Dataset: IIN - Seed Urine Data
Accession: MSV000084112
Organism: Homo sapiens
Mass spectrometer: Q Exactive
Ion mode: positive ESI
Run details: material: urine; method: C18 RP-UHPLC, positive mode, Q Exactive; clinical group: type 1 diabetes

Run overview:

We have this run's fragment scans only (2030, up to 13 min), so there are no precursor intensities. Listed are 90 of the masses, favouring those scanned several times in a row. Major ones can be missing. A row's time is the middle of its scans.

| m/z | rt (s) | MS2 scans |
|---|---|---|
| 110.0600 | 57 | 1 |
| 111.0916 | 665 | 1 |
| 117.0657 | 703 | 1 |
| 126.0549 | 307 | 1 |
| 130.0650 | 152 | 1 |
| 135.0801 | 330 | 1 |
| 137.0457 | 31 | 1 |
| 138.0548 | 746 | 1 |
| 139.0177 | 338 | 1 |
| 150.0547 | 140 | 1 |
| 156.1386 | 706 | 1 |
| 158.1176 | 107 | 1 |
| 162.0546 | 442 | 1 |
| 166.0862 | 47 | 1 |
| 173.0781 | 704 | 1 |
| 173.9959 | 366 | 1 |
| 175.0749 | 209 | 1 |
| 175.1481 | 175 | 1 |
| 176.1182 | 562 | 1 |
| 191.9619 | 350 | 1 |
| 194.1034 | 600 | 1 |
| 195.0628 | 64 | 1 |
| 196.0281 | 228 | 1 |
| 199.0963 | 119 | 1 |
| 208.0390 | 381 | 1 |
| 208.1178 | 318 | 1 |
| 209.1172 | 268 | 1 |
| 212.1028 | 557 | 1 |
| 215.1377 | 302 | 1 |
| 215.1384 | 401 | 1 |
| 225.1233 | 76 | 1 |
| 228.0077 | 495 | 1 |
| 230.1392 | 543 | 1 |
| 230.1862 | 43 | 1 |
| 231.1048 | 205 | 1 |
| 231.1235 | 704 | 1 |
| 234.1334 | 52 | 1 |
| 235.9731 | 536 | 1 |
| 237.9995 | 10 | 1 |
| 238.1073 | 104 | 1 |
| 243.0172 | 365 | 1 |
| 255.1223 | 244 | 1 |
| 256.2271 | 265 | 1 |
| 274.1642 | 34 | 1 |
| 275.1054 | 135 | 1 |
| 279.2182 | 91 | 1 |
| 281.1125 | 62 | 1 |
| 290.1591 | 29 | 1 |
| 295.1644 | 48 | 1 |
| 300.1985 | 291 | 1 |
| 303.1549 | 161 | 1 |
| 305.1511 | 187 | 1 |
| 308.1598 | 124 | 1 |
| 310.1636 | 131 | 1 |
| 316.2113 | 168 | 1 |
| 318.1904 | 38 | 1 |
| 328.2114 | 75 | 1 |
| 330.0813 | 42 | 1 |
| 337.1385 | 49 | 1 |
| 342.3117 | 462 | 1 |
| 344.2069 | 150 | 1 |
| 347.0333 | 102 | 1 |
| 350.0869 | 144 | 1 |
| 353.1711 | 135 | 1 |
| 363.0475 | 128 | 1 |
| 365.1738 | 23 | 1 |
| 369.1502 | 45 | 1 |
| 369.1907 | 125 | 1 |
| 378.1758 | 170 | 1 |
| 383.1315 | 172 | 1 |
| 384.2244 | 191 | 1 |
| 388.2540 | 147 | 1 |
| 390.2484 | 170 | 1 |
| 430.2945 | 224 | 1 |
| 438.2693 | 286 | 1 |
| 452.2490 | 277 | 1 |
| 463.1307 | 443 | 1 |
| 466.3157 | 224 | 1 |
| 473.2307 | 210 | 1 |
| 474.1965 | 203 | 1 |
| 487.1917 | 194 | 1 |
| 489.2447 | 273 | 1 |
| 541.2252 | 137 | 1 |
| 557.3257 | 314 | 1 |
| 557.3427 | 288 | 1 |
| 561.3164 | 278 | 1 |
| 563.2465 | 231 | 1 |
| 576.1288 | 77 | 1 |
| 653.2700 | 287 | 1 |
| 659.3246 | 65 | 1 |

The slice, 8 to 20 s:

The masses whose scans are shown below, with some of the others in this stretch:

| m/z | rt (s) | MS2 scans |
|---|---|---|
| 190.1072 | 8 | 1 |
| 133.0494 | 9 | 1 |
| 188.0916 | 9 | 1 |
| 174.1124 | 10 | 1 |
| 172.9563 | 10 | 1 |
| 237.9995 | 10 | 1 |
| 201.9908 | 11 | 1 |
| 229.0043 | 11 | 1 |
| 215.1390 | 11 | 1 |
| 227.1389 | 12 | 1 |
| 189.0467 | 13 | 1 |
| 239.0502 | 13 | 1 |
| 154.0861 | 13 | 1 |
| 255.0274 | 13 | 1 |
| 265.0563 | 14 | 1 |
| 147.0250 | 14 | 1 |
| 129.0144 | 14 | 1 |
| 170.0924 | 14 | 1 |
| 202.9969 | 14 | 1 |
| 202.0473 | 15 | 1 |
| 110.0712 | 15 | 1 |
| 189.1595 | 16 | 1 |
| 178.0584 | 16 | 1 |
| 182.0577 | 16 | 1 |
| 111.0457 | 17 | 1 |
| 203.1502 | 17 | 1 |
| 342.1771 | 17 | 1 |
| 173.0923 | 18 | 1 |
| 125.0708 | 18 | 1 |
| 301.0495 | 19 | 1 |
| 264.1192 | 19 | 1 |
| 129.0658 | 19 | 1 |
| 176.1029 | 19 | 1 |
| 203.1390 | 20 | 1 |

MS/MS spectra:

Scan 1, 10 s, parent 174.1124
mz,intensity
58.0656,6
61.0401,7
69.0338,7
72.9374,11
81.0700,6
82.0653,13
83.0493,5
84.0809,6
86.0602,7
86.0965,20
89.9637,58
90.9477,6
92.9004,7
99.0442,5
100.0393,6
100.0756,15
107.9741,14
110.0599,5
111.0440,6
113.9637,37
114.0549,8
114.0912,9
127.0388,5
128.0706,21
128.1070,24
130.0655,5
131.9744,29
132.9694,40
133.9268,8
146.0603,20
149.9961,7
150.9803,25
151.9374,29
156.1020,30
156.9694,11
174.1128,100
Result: Ion C8H16NO3+, likely [M+H]+ of C8H15NO3; structure open. Some main peaks are unassigned, so the spectrum may be mixed.

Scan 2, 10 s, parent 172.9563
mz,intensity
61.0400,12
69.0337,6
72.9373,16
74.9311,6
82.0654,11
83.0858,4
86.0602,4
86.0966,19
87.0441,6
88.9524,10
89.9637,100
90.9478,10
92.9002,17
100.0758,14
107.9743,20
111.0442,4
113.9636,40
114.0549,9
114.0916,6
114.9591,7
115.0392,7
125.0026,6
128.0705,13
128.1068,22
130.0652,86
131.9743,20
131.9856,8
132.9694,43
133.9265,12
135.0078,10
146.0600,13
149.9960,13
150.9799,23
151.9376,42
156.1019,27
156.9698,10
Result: Reads as inorganic or metal-containing ion. A better scan would help confirm this. (p = 0.78)

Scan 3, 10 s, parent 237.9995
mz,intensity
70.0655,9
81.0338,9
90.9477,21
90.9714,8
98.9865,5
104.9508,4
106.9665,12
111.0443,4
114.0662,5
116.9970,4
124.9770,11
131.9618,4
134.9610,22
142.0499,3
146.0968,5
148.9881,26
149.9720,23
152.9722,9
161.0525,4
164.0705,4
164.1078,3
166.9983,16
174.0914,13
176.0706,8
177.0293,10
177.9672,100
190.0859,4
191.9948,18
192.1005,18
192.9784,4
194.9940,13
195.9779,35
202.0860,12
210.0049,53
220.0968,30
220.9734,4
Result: Reads as inorganic or metal-containing ion. (p = 0.80)

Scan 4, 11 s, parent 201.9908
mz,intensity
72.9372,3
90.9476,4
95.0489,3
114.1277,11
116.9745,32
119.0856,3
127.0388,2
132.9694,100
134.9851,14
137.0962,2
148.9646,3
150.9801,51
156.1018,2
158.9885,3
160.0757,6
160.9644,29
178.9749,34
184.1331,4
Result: Reads as inorganic or metal-containing ion. (p = 0.80)

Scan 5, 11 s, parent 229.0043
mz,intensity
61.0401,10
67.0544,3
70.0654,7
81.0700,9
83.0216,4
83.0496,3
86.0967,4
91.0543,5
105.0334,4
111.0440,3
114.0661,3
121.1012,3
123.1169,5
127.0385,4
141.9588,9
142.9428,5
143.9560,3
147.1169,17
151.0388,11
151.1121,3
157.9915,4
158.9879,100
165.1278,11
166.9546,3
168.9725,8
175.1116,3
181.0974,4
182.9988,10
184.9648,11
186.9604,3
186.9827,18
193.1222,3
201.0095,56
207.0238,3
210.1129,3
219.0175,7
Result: Neutral losses: CO to 201.0095, CH2O2 to 182.9988.

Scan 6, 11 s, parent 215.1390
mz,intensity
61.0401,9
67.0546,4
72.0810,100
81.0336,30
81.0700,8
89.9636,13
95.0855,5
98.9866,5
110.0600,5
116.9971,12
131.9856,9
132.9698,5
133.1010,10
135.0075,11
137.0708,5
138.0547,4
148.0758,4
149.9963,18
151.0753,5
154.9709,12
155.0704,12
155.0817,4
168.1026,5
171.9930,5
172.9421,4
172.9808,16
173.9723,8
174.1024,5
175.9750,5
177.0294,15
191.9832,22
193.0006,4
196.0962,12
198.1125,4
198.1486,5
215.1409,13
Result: Ion C10H19N2O3+, likely [M+H]+ of C10H18N2O3; structure open. A better scan would help confirm this. (p = 0.73).
Fragment ions: 72.0810: C4H10N+; 81.0336: C5H5O+; 81.0700: C6H9+; 95.0855: C7H11+; 110.0600: C6H8NO+; 137.0708: C7H9N2O+; 151.0753: C9H11O2+; 155.0704: C8H11O3+ (loss of C2H8N2); 155.0817: C7H11N2O2+ (loss of C3H8O); 168.1026: C9H14NO2+ (loss of CH5NO); 198.1125: C10H16NO3+ (loss of NH3); 215.1409: precursor

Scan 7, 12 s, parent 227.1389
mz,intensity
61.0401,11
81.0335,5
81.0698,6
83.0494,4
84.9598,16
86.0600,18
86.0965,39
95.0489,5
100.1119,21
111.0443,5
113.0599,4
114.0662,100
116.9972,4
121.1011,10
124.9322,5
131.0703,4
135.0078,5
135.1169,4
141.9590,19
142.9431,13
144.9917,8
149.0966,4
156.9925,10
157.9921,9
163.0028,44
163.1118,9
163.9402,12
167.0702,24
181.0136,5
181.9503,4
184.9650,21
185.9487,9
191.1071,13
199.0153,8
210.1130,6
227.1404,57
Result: Ion formula probably C11H19N2O3+. This ion alone may not settle the call.

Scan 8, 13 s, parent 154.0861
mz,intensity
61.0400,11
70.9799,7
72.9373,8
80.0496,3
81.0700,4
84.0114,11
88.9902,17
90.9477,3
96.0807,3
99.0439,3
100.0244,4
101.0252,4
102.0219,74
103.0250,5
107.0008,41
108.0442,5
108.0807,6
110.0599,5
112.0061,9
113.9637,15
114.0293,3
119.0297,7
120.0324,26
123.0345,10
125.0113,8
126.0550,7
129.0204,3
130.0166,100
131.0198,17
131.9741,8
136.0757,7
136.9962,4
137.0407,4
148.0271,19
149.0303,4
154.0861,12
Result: Composition C8H12NO2+; not identified further. A better scan would help confirm this. Some main peaks are unassigned, so the spectrum may be mixed.

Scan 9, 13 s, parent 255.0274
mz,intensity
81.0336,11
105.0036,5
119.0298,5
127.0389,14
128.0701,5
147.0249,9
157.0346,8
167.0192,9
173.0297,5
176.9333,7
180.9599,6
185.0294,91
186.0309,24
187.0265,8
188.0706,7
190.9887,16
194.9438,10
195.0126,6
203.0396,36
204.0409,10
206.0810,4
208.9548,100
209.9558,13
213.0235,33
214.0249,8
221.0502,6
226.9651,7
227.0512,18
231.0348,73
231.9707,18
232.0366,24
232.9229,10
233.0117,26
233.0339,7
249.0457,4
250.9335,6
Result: Low-mass fragments fit 127.0389 C6H7O3+, 81.0336 C5H5O+.

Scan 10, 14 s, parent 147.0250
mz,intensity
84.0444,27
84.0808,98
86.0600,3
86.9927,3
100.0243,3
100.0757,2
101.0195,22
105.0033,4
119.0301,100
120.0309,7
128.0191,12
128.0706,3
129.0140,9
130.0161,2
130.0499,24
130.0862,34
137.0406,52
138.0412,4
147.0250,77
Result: Likely magnesium adduct ion: MgC2H7N2O4+. (p = 0.55)

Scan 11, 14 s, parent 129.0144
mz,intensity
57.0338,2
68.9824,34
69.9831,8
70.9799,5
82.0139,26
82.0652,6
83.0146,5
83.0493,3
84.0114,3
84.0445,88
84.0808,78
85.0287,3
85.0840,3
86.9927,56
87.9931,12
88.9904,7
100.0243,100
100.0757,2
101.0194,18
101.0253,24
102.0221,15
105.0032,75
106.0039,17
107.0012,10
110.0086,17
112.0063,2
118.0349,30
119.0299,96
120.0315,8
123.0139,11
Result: Likely magnesium adduct ion: MgC2H5N2O3+. (p = 0.61)

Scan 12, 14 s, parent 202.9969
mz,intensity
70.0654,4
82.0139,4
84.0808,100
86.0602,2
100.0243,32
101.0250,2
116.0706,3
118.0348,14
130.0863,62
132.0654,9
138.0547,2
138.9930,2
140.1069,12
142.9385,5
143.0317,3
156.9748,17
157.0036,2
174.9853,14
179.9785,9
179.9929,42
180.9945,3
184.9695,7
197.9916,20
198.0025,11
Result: No annotation.

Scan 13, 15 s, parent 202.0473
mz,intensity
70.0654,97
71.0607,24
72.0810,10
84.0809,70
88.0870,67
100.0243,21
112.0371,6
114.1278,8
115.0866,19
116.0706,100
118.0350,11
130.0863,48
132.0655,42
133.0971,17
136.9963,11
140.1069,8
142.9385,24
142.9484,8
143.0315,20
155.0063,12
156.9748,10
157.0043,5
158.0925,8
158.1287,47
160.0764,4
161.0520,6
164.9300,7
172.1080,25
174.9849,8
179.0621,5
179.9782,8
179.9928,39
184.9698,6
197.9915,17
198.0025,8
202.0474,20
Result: Composition C9H9NNaO3+; not identified further. This ion alone may not settle the call. Some main peaks are unassigned, so the spectrum may be mixed.

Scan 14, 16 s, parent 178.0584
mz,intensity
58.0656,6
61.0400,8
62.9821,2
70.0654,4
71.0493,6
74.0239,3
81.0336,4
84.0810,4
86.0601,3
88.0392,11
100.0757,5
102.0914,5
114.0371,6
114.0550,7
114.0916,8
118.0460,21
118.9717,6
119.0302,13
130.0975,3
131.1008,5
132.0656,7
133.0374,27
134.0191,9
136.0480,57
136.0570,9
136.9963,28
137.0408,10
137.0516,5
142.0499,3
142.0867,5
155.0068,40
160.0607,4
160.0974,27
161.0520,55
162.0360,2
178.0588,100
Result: Likely histidine, NC(Cc1c[nH]cn1)C(=O)O or a close isomer (C6H9N3O2, [M+Na]+).

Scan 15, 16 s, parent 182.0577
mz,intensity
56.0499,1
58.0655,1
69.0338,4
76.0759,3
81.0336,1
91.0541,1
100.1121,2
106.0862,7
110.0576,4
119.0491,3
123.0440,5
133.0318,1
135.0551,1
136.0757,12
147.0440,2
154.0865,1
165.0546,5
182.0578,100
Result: Ion formula probably C10H9NNaO+. This ion alone may not settle the call.

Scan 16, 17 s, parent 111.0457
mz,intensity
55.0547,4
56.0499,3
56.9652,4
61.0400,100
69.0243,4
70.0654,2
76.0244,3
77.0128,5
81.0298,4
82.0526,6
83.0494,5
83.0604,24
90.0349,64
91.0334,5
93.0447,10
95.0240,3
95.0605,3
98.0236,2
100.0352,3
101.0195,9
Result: No confident match or formula.

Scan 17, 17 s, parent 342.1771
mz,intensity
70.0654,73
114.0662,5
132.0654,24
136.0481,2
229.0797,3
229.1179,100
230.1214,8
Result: Ion formula probably C14H24N5O5+. (p = 0.57).
Fragment ions: 70.0654: C4H8N+; 114.0662: C4H8N3O+; 132.0654: C5H10NO3+; 229.1179: C10H17N2O4+

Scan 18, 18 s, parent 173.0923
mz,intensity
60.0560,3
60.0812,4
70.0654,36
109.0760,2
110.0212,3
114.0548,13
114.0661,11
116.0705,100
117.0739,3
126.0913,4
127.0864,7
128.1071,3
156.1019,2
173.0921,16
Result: Likely Glycyl-L-proline, NCC(=O)N1CCCC1C(=O)O or a close isomer (C7H12N2O3, [M+H]+). (p = 0.87). Likely class: Carboxylic acids and derivatives.
Fragment ions: 60.0812: C3H10N+; 70.0654: C4H8N+; 114.0548: C5H8NO2+ (loss of C2H5NO); 116.0705: C5H10NO2+ (loss of C2H3NO); 127.0864: C6H11N2O+ (loss of CH2O2); 173.0921: precursor

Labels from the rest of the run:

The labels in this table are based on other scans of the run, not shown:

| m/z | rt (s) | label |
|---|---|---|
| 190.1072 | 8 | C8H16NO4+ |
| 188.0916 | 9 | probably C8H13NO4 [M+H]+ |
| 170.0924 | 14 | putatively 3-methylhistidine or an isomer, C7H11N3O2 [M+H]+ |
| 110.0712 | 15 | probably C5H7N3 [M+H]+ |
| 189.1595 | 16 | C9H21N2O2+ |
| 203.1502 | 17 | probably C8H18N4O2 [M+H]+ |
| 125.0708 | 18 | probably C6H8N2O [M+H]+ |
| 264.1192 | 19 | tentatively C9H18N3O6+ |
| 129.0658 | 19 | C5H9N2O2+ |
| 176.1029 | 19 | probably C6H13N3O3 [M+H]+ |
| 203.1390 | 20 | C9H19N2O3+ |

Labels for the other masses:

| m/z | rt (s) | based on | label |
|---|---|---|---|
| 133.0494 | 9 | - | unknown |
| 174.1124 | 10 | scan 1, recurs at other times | probably C8H15NO3 [M+H]+ (the spectrum may be mixed) (perhaps background, or a peak's tail) |
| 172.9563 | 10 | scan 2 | probably an inorganic or metal-containing ion |
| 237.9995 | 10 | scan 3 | probably an inorganic or metal-containing ion |
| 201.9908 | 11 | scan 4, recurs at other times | probably an inorganic or metal-containing ion (perhaps background, or a peak's tail) |
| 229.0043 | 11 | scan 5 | unknown |
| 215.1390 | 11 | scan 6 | probably C10H18N2O3 [M+H]+ |
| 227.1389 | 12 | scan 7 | tentatively C11H19N2O3+ |
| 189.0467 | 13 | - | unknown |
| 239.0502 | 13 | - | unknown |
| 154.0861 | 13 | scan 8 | probably C8H12NO2+ (the spectrum may be mixed) |
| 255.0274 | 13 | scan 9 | unknown |
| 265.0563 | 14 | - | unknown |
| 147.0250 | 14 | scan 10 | probably a magnesium adduct ion |
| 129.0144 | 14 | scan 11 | probably a magnesium adduct ion |
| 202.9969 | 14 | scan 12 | unknown |
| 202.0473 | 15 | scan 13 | probably C9H9NNaO3+ (the spectrum may be mixed) |
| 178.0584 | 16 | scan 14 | likely histidine or an isomer, C6H9N3O2 [M+Na]+ |
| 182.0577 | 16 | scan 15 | tentatively C10H9NNaO+ |
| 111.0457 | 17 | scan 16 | unknown |
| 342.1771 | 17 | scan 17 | tentatively C14H24N5O5+ |
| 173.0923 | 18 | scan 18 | likely Glycyl-L-proline or an isomer, C7H12N2O3 [M+H]+ |
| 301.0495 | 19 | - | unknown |